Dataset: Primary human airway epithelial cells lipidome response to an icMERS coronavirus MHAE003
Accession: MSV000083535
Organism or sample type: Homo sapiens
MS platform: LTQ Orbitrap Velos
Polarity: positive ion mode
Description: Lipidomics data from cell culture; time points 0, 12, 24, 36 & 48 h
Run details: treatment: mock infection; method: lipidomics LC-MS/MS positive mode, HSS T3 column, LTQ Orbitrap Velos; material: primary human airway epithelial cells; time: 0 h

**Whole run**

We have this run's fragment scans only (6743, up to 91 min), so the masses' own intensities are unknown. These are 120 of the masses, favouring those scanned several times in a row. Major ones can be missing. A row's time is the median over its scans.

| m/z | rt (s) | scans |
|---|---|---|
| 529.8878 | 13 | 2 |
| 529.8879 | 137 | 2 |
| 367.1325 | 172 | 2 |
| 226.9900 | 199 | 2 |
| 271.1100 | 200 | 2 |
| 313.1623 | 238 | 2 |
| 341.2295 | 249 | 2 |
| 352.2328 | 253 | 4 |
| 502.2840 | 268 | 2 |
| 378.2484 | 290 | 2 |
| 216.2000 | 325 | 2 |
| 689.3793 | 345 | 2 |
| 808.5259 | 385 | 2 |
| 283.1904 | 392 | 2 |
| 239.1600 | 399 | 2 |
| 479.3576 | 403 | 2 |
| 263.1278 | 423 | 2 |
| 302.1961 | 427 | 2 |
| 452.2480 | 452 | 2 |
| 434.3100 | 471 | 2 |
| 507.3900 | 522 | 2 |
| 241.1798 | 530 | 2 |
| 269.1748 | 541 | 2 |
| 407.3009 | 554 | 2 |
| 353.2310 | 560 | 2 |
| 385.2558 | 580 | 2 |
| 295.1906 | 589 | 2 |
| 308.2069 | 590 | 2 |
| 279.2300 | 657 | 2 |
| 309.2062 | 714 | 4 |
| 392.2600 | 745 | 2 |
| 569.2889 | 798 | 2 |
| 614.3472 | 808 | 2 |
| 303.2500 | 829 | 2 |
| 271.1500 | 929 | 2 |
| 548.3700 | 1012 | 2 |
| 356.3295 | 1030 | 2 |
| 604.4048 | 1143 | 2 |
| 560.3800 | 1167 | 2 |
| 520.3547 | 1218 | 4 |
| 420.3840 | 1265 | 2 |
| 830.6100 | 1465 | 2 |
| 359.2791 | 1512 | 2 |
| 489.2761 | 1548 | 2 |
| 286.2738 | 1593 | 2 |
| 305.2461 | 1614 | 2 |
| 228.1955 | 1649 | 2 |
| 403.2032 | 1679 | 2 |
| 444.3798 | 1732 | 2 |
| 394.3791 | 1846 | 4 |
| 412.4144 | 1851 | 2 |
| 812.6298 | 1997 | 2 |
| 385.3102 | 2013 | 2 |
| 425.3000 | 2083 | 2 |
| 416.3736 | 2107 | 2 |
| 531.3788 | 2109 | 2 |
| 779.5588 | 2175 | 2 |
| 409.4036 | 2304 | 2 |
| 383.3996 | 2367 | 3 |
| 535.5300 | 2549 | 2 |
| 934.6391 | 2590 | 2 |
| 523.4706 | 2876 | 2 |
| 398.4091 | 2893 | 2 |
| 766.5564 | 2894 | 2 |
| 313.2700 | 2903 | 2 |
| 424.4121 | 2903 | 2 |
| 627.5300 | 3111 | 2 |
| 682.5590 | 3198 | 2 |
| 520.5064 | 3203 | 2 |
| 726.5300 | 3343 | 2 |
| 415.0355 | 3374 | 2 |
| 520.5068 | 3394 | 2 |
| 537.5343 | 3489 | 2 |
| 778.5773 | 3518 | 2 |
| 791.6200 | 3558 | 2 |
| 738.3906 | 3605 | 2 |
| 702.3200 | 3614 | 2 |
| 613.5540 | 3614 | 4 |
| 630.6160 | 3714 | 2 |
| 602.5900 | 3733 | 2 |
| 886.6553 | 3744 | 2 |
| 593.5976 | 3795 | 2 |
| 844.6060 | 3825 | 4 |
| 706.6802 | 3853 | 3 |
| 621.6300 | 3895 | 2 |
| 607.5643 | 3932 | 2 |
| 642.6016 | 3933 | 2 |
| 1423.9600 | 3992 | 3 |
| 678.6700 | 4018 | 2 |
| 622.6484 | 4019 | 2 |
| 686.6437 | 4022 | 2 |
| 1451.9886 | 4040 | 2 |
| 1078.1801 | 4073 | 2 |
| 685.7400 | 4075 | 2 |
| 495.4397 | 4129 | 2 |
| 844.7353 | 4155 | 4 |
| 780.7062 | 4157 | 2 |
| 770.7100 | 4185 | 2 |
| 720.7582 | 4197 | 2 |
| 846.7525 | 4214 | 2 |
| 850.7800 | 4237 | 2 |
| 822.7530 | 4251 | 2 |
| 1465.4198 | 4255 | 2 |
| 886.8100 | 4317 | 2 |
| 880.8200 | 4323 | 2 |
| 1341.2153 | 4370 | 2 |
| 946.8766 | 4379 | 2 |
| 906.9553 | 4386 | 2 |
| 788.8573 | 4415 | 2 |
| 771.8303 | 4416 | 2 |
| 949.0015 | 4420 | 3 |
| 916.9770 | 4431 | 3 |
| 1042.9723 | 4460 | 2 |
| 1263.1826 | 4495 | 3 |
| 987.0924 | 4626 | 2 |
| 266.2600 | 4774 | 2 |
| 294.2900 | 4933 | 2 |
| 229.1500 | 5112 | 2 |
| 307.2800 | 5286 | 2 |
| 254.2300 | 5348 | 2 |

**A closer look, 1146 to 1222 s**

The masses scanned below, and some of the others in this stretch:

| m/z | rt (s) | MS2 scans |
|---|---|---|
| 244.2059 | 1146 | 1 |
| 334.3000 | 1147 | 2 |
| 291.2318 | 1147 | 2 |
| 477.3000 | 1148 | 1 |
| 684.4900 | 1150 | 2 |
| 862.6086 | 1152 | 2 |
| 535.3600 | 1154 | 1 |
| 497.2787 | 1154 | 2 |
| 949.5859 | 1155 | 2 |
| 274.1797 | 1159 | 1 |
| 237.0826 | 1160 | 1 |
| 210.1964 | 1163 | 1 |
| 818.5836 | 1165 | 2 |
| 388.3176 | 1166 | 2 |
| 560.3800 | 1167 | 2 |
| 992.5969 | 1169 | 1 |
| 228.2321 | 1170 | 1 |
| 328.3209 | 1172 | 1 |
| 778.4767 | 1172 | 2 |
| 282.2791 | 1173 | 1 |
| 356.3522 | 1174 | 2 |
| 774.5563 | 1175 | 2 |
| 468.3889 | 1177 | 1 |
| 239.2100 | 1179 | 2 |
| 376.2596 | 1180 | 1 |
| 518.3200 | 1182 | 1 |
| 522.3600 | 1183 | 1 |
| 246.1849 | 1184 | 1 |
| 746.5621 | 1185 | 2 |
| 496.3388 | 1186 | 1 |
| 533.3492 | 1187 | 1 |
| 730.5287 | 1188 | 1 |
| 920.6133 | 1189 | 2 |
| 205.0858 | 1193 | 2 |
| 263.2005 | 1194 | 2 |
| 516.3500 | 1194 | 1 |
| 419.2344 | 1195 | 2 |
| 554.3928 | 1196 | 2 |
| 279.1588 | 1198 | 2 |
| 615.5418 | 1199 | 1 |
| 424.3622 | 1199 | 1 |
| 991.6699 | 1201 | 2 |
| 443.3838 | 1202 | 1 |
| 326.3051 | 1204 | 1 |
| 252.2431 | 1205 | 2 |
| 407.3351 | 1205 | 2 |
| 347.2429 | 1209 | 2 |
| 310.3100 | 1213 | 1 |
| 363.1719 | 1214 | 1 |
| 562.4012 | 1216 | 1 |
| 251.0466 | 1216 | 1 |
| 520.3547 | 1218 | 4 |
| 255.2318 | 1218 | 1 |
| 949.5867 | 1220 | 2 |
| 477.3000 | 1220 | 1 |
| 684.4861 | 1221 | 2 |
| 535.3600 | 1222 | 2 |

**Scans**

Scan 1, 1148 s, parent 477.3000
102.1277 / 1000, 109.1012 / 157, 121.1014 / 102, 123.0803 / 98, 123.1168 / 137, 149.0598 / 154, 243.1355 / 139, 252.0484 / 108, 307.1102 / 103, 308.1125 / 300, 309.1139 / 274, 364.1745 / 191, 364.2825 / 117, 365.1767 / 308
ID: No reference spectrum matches. No formula scored well. Fragments with one fitting formula: 123.1168 C9H15+, 121.1014 C9H13+, 109.1012 C8H13+, 102.1277 C6H16N+.

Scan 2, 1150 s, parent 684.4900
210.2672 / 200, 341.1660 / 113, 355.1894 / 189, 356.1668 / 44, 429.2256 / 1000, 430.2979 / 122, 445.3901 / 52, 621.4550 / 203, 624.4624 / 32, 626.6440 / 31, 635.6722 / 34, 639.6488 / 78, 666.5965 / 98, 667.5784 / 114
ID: Likely siloxane background ion. This scan alone may not settle the call. Confidence 0.93.

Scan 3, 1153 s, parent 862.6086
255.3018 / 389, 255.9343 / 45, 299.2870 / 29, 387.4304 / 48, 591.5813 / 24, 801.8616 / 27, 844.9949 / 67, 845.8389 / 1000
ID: Ion formula probably C42H88NO16+. This scan alone may not settle the call. Much of the strong signal is not assigned to this ion.

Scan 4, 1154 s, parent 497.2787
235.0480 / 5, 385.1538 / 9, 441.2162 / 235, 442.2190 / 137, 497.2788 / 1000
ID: Tentatively bis(2,4-ditert-butylphenyl) hydrogen phosphate, CC(C)(C)c1ccc(OP(=O)(O)Oc2ccc(C(C)(C)C)cc2C(C)(C)C)c(C(C)(C)C)c1 (C28H43O4P, [M+Na]+). Confidence 0.52. Likely class: Organic phosphoric acids and derivatives. This ion alone may not settle the call.
Peaks: 497.2788 C28H43NaO4P+ (precursor); 441.2162 C24H35NaO4P+ (loss of C4H8)

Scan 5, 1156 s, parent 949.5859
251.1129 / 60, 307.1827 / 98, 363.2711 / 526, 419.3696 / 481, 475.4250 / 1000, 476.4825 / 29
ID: Ion formula probably C56H87O8P2+. This scan alone may not settle the call. Confidence 0.74.
Ranked candidates for C28H43O4P [2M+H]+: bis(2,4-ditert-butylphenyl) hydrogen phosphate, CC(C)(C)c1ccc(OP(=O)(O)Oc2ccc(C(C)(C)C)cc2C(C)(C)C)c(C(C)(C)C)c1: 0.29; bis(2,6-ditert-butylphenyl) hydrogen phosphate, CC(C)(C)c1cccc(C(C)(C)C)c1OP(=O)(O)Oc1c(C(C)(C)C)cccc1C(C)(C)C: 0.03; something else: 0.68
Peaks: 475.4250 C28H60O3P+; 419.3696 C31H47+

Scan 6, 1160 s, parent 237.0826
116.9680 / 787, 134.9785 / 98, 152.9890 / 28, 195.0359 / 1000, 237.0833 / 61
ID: Likely inorganic or metal-containing ion. Confidence 0.93.

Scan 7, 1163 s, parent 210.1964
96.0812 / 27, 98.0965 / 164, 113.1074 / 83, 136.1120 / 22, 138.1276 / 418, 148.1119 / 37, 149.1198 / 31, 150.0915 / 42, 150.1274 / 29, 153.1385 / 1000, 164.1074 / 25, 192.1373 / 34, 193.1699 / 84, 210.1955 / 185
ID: Ion C12H24N3+, likely [M+H]+ of C12H23N3; structure open. Confidence 0.85.
Peaks: 210.1955 C12H24N3+ (precursor); 193.1699 C12H21N2+ (loss of NH3); 153.1385 C9H17N2+ (loss of C3H7N); 138.1276 C9H16N+ (loss of C3H8N2); 113.1074 C6H13N2+ (loss of C6H11N); 98.0965 C6H12N+ (loss of C6H12N2)

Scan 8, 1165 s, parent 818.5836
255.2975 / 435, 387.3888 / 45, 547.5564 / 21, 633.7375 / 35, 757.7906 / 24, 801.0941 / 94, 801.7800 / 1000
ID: Composition C40H84NO15+; not identified further. This scan alone may not settle the call. Much of the strong signal is not assigned to this ion.

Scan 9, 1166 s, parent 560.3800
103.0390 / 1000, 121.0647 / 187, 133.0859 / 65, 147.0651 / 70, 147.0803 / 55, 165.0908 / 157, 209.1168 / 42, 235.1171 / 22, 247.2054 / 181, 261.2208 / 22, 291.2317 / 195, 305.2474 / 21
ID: Tentatively CCCCCCCCCc1ccc(OCCOCCOCCOCCOCCOCCOCC(=O)O)cc1 or a related isomer (C29H50O9, [M+NH4]+). Confidence 0.50.
Ranked candidates for C29H50O9 [M+NH4]+: CCCCCCCCCc1ccc(OCCOCCOCCOCCOCCOCCOCC(=O)O)cc1: 0.20; CCC(C)CCC(CC)c1ccc(OCCOCCOCCOCCOCCOCCOCC(=O)O)cc1: 0.06; something else: 0.74
Peaks: 291.2317 C19H31O2+; 247.2054 C17H27O+; 209.1168 C12H17O3+; 165.0908 C10H13O2+; 147.0803 C10H11O+; 147.0651 C6H11O4+; 133.0859 C6H13O3+; 121.0647 C8H9O+; 103.0390 C4H7O3+

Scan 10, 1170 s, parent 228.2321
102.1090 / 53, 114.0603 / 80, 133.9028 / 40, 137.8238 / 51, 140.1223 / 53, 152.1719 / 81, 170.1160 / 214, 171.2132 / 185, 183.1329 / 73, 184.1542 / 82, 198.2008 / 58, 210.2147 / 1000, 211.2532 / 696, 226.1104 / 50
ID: Ion formula probably C14H30NO+. This scan alone may not settle the call. Much of the strong signal is not assigned to this ion.

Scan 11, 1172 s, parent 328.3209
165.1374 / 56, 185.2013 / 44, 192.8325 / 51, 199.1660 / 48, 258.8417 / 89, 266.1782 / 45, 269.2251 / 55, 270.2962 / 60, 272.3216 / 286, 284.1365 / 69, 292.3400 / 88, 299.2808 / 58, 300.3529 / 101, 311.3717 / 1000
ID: Composition C20H42NO2+; not identified further. Much of the strong signal is not assigned to this ion.

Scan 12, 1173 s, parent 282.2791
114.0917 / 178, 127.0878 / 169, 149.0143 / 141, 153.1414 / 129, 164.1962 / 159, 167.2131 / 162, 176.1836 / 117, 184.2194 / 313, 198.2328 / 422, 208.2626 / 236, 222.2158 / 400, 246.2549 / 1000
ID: Ion formula probably C18H36NO+.

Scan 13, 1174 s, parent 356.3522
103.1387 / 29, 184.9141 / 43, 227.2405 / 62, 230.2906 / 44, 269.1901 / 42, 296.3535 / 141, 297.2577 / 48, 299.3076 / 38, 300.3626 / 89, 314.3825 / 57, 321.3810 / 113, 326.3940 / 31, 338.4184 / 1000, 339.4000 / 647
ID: Ion formula probably C22H46NO2+. Much of the strong signal is not assigned to this ion.

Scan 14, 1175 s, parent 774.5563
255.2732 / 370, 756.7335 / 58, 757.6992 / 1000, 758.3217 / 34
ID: Composition C38H80NO14+; not identified further. This scan alone may not settle the call. Much of the strong signal is not assigned to this ion.

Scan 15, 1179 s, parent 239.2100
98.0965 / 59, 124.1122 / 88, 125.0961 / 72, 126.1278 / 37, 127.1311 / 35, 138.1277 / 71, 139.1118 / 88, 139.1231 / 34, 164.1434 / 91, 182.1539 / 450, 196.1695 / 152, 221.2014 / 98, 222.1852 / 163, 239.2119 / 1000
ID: Ion C14H27N2O+, likely [M+H]+ of C14H26N2O; structure open. Confidence 0.71.
Peaks: 239.2119 C14H27N2O+ (precursor); 222.1852 C14H24NO+ (loss of NH3); 221.2014 C14H25N2+ (loss of H2O); 196.1695 C12H22NO+ (loss of C2H5N); 182.1539 C11H20NO+ (loss of C3H7N); 164.1434 C11H18N+ (loss of C3H9NO); 139.1231 C8H15N2+ (loss of C6H12O); 139.1118 C9H15O+ (loss of C5H12N2); 138.1277 C9H16N+ (loss of C5H11NO); 126.1278 C8H16N+ (loss of C6H11NO); 125.0961 C8H13O+ (loss of C6H14N2); 124.1122 C8H14N+ (loss of C6H13NO); 98.0965 C6H12N+ (loss of C8H15NO)

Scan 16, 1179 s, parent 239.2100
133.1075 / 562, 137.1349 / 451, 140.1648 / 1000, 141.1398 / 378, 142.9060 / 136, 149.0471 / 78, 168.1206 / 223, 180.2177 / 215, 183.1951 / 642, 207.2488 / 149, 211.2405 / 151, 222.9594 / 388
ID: Composition C14H27N2O+; not identified further. This scan alone may not settle the call. Much of the strong signal is not assigned to this ion.

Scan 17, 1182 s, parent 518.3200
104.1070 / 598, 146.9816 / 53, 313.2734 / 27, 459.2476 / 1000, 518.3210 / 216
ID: Probably LPC 16:0, C24H50NO7P, as [M+Na]+. Confidence 0.73.
Peaks: 518.3210 C24H50NNaO7P+ (precursor); 459.2476 C21H41NaO7P+ (loss of C3H9N); 146.9816 C2H5NaO4P+; 104.1070 C5H14NO+

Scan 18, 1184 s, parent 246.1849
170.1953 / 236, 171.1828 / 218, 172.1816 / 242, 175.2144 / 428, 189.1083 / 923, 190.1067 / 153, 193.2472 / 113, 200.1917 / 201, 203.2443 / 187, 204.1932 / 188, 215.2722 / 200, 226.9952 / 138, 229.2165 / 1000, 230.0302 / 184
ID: Ion formula probably C16H24NO+.

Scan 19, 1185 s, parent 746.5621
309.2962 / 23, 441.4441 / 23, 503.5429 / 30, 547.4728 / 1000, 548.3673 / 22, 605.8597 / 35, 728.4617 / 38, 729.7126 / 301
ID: Ion formula probably C37H80NO13+. This scan alone may not settle the call.

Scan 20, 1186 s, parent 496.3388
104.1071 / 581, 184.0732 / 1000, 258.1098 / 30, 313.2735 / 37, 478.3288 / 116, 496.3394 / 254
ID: Elutes with scan 17, and the two masses fit one molecule, C24H50NO7P, as [M+Na]+ there and [M+H]+ here. Fragments are those of a lysophosphatidylcholine. Mass fits LPC 16:0, C24H50NO7P, as [M+H]+. Branching and the place of the chain on the backbone are not determined.
Peaks: 496.3394 C24H51NO7P+ (precursor); 478.3288 C24H49NO6P+ (loss of H2O); 184.0732 C5H15NO4P+; 104.1071 C5H14NO+

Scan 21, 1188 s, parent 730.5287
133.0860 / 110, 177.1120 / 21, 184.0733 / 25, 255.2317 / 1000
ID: [M+NH4]+ of C36H72O13; probably CCCCCCCCCCCCCC(=O)OCCOCCOCCOCCOCCOCCOCCOCCOCCOCCOCCO or a near isomer. Confidence 0.76. Likely class: Fatty Acyls.
Peaks: 255.2317 C16H31O2+; 133.0860 C6H13O3+

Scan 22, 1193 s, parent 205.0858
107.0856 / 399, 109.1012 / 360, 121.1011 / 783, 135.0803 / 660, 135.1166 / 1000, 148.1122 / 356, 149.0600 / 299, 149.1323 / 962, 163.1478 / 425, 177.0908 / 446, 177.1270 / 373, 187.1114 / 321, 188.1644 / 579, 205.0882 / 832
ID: Composition C12H13O3+; not identified further.

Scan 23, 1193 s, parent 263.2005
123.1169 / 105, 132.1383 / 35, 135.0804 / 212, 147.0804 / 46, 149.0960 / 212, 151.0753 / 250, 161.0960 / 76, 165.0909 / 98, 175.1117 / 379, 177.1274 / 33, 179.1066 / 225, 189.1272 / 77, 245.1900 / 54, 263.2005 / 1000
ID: Composition C17H27O2+; not identified further. Confidence 0.99.
Peaks: 263.2005 C17H27O2+ (precursor); 245.1900 C17H25O+ (loss of H2O); 189.1272 C13H17O+ (loss of C4H10O); 179.1066 C11H15O2+ (loss of C6H12); 177.1274 C12H17O+ (loss of C5H10O); 175.1117 C12H15O+ (loss of C5H12O); 165.0909 C10H13O2+ (loss of C7H14); 161.0960 C11H13O+ (loss of C6H14O); 151.0753 C9H11O2+ (loss of C8H16); 149.0960 C10H13O+ (loss of C7H14O); 147.0804 C10H11O+ (loss of C7H16O); 135.0804 C9H11O+ (loss of C8H16O); 123.1169 C9H15+ (loss of C8H12O2)

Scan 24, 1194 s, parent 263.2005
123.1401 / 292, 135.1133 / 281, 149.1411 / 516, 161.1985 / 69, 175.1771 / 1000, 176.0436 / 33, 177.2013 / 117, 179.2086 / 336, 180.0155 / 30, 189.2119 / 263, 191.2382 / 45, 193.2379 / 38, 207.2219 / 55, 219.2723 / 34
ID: Composition C17H27O2+; not identified further. This scan alone may not settle the call. Much of the strong signal is not assigned to this ion.

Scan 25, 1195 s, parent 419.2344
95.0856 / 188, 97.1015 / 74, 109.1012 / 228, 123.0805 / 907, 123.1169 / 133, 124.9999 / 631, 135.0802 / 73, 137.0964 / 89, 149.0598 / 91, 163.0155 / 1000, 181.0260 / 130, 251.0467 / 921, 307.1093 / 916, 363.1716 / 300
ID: Ion C24H36O4P+, likely [M+H]+ of C24H35O4P; structure open. This scan alone may not settle the call. Confidence 0.87.
Peaks: 363.1716 C20H28O4P+ (loss of C4H8); 307.1093 C16H20O4P+ (loss of C8H16); 251.0467 C12H12O4P+ (loss of C12H24); 163.0155 C5H8O4P+; 137.0964 C9H13O+; 135.0802 C9H11O+; 124.9999 C2H6O4P+; 123.1169 C9H15+; 123.0805 C8H11O+; 109.1012 C8H13+; 97.1015 C7H13+; 95.0856 C7H11+

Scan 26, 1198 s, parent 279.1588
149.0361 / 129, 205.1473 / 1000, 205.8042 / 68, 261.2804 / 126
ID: Composition C16H23O4+; not identified further. This scan alone may not settle the call. Much of the strong signal is not assigned to this ion.

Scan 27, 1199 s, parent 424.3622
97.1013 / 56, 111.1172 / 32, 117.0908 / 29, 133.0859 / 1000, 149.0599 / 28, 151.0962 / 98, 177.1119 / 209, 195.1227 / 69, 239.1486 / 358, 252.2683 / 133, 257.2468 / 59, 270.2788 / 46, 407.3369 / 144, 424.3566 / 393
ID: [M+NH4]+ of C22H46O6; probably Laureth-5, CCCCCCCCCCCCOCCOCCOCCOCCOCCO or a near isomer. Confidence 0.77. Likely class: Organooxygen compounds.
Peaks: 407.3369 C22H47O6+ (loss of NH3); 239.1486 C10H23O6+ (loss of C12H27N); 195.1227 C8H19O5+; 151.0962 C6H15O4+; 97.1013 C7H13+

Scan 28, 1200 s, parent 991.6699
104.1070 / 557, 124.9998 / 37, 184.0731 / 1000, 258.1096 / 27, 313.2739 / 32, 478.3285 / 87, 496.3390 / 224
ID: Composition C48H101N2O14P2+; not identified further. Confidence 0.98. Likely class: Glycerophospholipids.
Peaks: 184.0731 C5H15NO4P+; 104.1070 C5H14NO+

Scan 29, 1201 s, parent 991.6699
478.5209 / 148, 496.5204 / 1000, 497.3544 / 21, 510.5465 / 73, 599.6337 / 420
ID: Composition C48H101N2O14P2+; not identified further. This scan alone may not settle the call. Confidence 0.96.

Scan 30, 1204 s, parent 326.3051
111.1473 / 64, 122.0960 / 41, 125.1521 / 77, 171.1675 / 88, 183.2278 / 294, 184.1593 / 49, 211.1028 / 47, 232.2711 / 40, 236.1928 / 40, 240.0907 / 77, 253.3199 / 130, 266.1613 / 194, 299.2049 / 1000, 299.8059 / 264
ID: Composition C20H40NO2+; not identified further. Much of the strong signal is not assigned to this ion.

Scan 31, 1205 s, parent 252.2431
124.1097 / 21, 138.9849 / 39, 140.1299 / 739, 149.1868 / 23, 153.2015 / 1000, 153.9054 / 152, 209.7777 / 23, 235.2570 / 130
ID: Composition C15H30N3+; not identified further. This scan alone may not settle the call. Much of the strong signal is not assigned to this ion.

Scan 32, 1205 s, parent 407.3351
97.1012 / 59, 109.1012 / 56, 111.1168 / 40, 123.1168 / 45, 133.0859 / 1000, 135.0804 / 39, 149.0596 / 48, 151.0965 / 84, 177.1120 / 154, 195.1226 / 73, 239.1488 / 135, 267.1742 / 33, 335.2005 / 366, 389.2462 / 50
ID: Ion C22H47O6+, likely [M+H]+ of C22H46O6; structure open. Confidence 0.81. Likely class: Organooxygen compounds.
Ranked candidates for C22H46O6 [M+H]+: Laureth-5, CCCCCCCCCCCCOCCOCCOCCOCCOCCO: 0.20; something else: 0.80
Peaks: 239.1488 C10H23O6+ (loss of C12H24); 195.1226 C8H19O5+; 151.0965 C6H15O4+; 123.1168 C9H15+; 111.1168 C8H15+; 109.1012 C8H13+; 97.1012 C7H13+

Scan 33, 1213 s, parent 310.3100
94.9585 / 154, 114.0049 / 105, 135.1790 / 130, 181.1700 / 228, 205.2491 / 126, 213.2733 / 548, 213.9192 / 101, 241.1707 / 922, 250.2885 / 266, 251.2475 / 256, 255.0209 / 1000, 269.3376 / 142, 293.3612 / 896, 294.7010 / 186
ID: Ion formula probably C20H40NO+. This scan alone may not settle the call. Much of the strong signal is not assigned to this ion.

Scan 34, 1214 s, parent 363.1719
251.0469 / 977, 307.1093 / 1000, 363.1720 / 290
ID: Ion C20H28O4P+, likely [M+H]+ of C20H27O4P; structure open. Confidence 0.72. Likely class: Organic phosphoric acids and derivatives.
Ranked candidates for C20H27O4P [M+H]+: bis(4-tert-butylphenyl) hydrogen phosphate, CC(C)(C)c1ccc(OP(=O)(O)Oc2ccc(C(C)(C)C)cc2)cc1: 0.28; bis(2-tert-butylphenyl) hydrogen phosphate, CC(C)(C)c1ccccc1OP(=O)(O)Oc1ccccc1C(C)(C)C: 0.08; something else: 0.64
Peaks: 363.1720 C20H28O4P+ (precursor); 307.1093 C16H20O4P+ (loss of C4H8); 251.0469 C12H12O4P+ (loss of C8H16)

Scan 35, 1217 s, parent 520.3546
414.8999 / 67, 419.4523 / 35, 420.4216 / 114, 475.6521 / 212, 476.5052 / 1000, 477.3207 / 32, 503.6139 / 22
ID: Ion formula probably C30H51NO4P+. This scan alone may not settle the call. Much of the strong signal is not assigned to this ion.

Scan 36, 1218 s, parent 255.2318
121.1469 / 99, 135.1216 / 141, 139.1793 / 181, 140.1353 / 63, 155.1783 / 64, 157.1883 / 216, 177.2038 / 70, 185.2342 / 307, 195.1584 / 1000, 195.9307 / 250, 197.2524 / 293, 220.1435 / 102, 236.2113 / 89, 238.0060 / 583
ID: Ion formula probably C16H31O2+. This scan alone may not settle the call. Much of the strong signal is not assigned to this ion.

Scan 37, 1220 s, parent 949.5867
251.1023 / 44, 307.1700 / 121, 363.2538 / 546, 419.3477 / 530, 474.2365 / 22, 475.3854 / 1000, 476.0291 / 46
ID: Ion formula probably C56H87O8P2+. This scan alone may not settle the call. Confidence 0.74.
Ranked candidates for C28H43O4P [2M+H]+: bis(2,4-ditert-butylphenyl) hydrogen phosphate, CC(C)(C)c1ccc(OP(=O)(O)Oc2ccc(C(C)(C)C)cc2C(C)(C)C)c(C(C)(C)C)c1: 0.29; bis(2,6-ditert-butylphenyl) hydrogen phosphate, CC(C)(C)c1cccc(C(C)(C)C)c1OP(=O)(O)Oc1c(C(C)(C)C)cccc1C(C)(C)C: 0.03; something else: 0.68
Peaks: 363.2538 C22H35O4+; 307.1700 C21H23O2+

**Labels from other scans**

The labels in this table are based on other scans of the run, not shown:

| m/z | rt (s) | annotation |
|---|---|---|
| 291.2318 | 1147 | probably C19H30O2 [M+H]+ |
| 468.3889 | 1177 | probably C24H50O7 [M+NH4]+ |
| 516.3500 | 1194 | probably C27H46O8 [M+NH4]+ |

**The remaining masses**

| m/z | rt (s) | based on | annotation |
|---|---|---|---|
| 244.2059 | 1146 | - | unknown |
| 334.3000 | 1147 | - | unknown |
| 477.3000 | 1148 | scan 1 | unknown |
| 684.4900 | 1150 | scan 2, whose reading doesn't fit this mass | unknown |
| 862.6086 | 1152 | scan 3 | tentatively C42H88NO16+ (the spectrum may be mixed) |
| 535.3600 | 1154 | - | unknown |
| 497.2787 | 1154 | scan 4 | tentatively bis(2,4-ditert-butylphenyl) hydrogen phosphate, C28H43O4P [M+Na]+, usually a lab contaminant |
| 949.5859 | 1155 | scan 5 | tentatively C56H87O8P2+ |
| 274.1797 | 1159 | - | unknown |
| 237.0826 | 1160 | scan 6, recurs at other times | probably an inorganic or metal-containing ion (perhaps background, or a peak's tail) |
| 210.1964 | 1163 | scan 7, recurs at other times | probably C12H23N3 [M+H]+ (perhaps background, or a peak's tail) |
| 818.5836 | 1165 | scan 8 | probably C40H84NO15+ (the spectrum may be mixed) |
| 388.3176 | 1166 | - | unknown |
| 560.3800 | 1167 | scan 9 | tentatively CCCCCCCCCc1ccc(OCCOCCOCCOCCOCCOCCOCC(=O)O)cc1 or an isomer, C29H50O9 [M+NH4]+, usually a lab contaminant |
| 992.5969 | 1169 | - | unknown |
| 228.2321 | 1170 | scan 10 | tentatively C14H30NO+ (the spectrum may be mixed) |
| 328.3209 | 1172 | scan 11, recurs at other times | probably C20H42NO2+ (the spectrum may be mixed) (perhaps background, or a peak's tail) |
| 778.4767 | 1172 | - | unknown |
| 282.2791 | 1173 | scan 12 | tentatively C18H36NO+ |
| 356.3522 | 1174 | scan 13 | tentatively C22H46NO2+ (the spectrum may be mixed) |
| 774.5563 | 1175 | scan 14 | probably C38H80NO14+ (the spectrum may be mixed) |
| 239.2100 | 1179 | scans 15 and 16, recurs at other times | probably C14H26N2O [M+H]+ (perhaps background, or a peak's tail) |
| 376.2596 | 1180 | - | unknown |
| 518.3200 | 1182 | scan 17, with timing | probably [M+Na]+ of the molecule that gives 496.3388 (LPC 16:0) |
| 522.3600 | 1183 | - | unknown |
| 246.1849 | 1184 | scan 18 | tentatively C16H24NO+ |
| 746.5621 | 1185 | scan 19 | tentatively C37H80NO13+ |
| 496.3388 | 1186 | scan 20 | LPC 16:0, C24H50NO7P [M+H]+ |
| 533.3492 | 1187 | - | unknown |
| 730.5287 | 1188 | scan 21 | likely CCCCCCCCCCCCCC(=O)OCCOCCOCCOCCOCCOCCOCCOCCOCCOCCOCCO or an isomer, C36H72O13 [M+NH4]+, usually a lab contaminant |
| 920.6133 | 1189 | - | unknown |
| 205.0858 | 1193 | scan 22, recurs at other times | probably C12H13O3+ (perhaps background, or a peak's tail) |
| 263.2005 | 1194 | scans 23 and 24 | C17H27O2+ |
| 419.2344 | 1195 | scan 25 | probably C24H35O4P [M+H]+ |
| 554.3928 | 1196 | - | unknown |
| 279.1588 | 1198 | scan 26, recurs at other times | probably C16H23O4+ (the spectrum may be mixed) (perhaps background, or a peak's tail) |
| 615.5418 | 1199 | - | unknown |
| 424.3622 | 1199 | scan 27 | likely Laureth-5 or an isomer, C22H46O6 [M+NH4]+, usually a lab contaminant |
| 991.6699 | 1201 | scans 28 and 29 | C48H101N2O14P2+ |
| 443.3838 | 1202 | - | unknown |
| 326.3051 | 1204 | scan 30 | probably C20H40NO2+ (the spectrum may be mixed) |
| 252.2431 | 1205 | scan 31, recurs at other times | probably C15H30N3+ (the spectrum may be mixed) (perhaps background, or a peak's tail) |
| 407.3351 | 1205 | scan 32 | probably C22H46O6 [M+H]+ |
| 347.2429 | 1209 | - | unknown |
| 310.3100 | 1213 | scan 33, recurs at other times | tentatively C20H40NO+ (the spectrum may be mixed) (perhaps background, or a peak's tail) |
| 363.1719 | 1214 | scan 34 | probably C20H27O4P [M+H]+ |
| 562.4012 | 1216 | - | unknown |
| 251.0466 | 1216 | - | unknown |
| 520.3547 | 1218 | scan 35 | tentatively C30H51NO4P+ (the spectrum may be mixed) |
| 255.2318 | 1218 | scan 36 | tentatively C16H31O2+ (the spectrum may be mixed) |
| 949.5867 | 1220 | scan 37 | tentatively C56H87O8P2+ |
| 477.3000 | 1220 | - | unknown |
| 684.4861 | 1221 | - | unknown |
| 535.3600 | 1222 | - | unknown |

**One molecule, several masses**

- At 1186 s, 2 masses probably come from one molecule, LPC 16:0 (C24H50NO7P): 496.3388 [M+H]+ and 518.3200 [M+Na]+.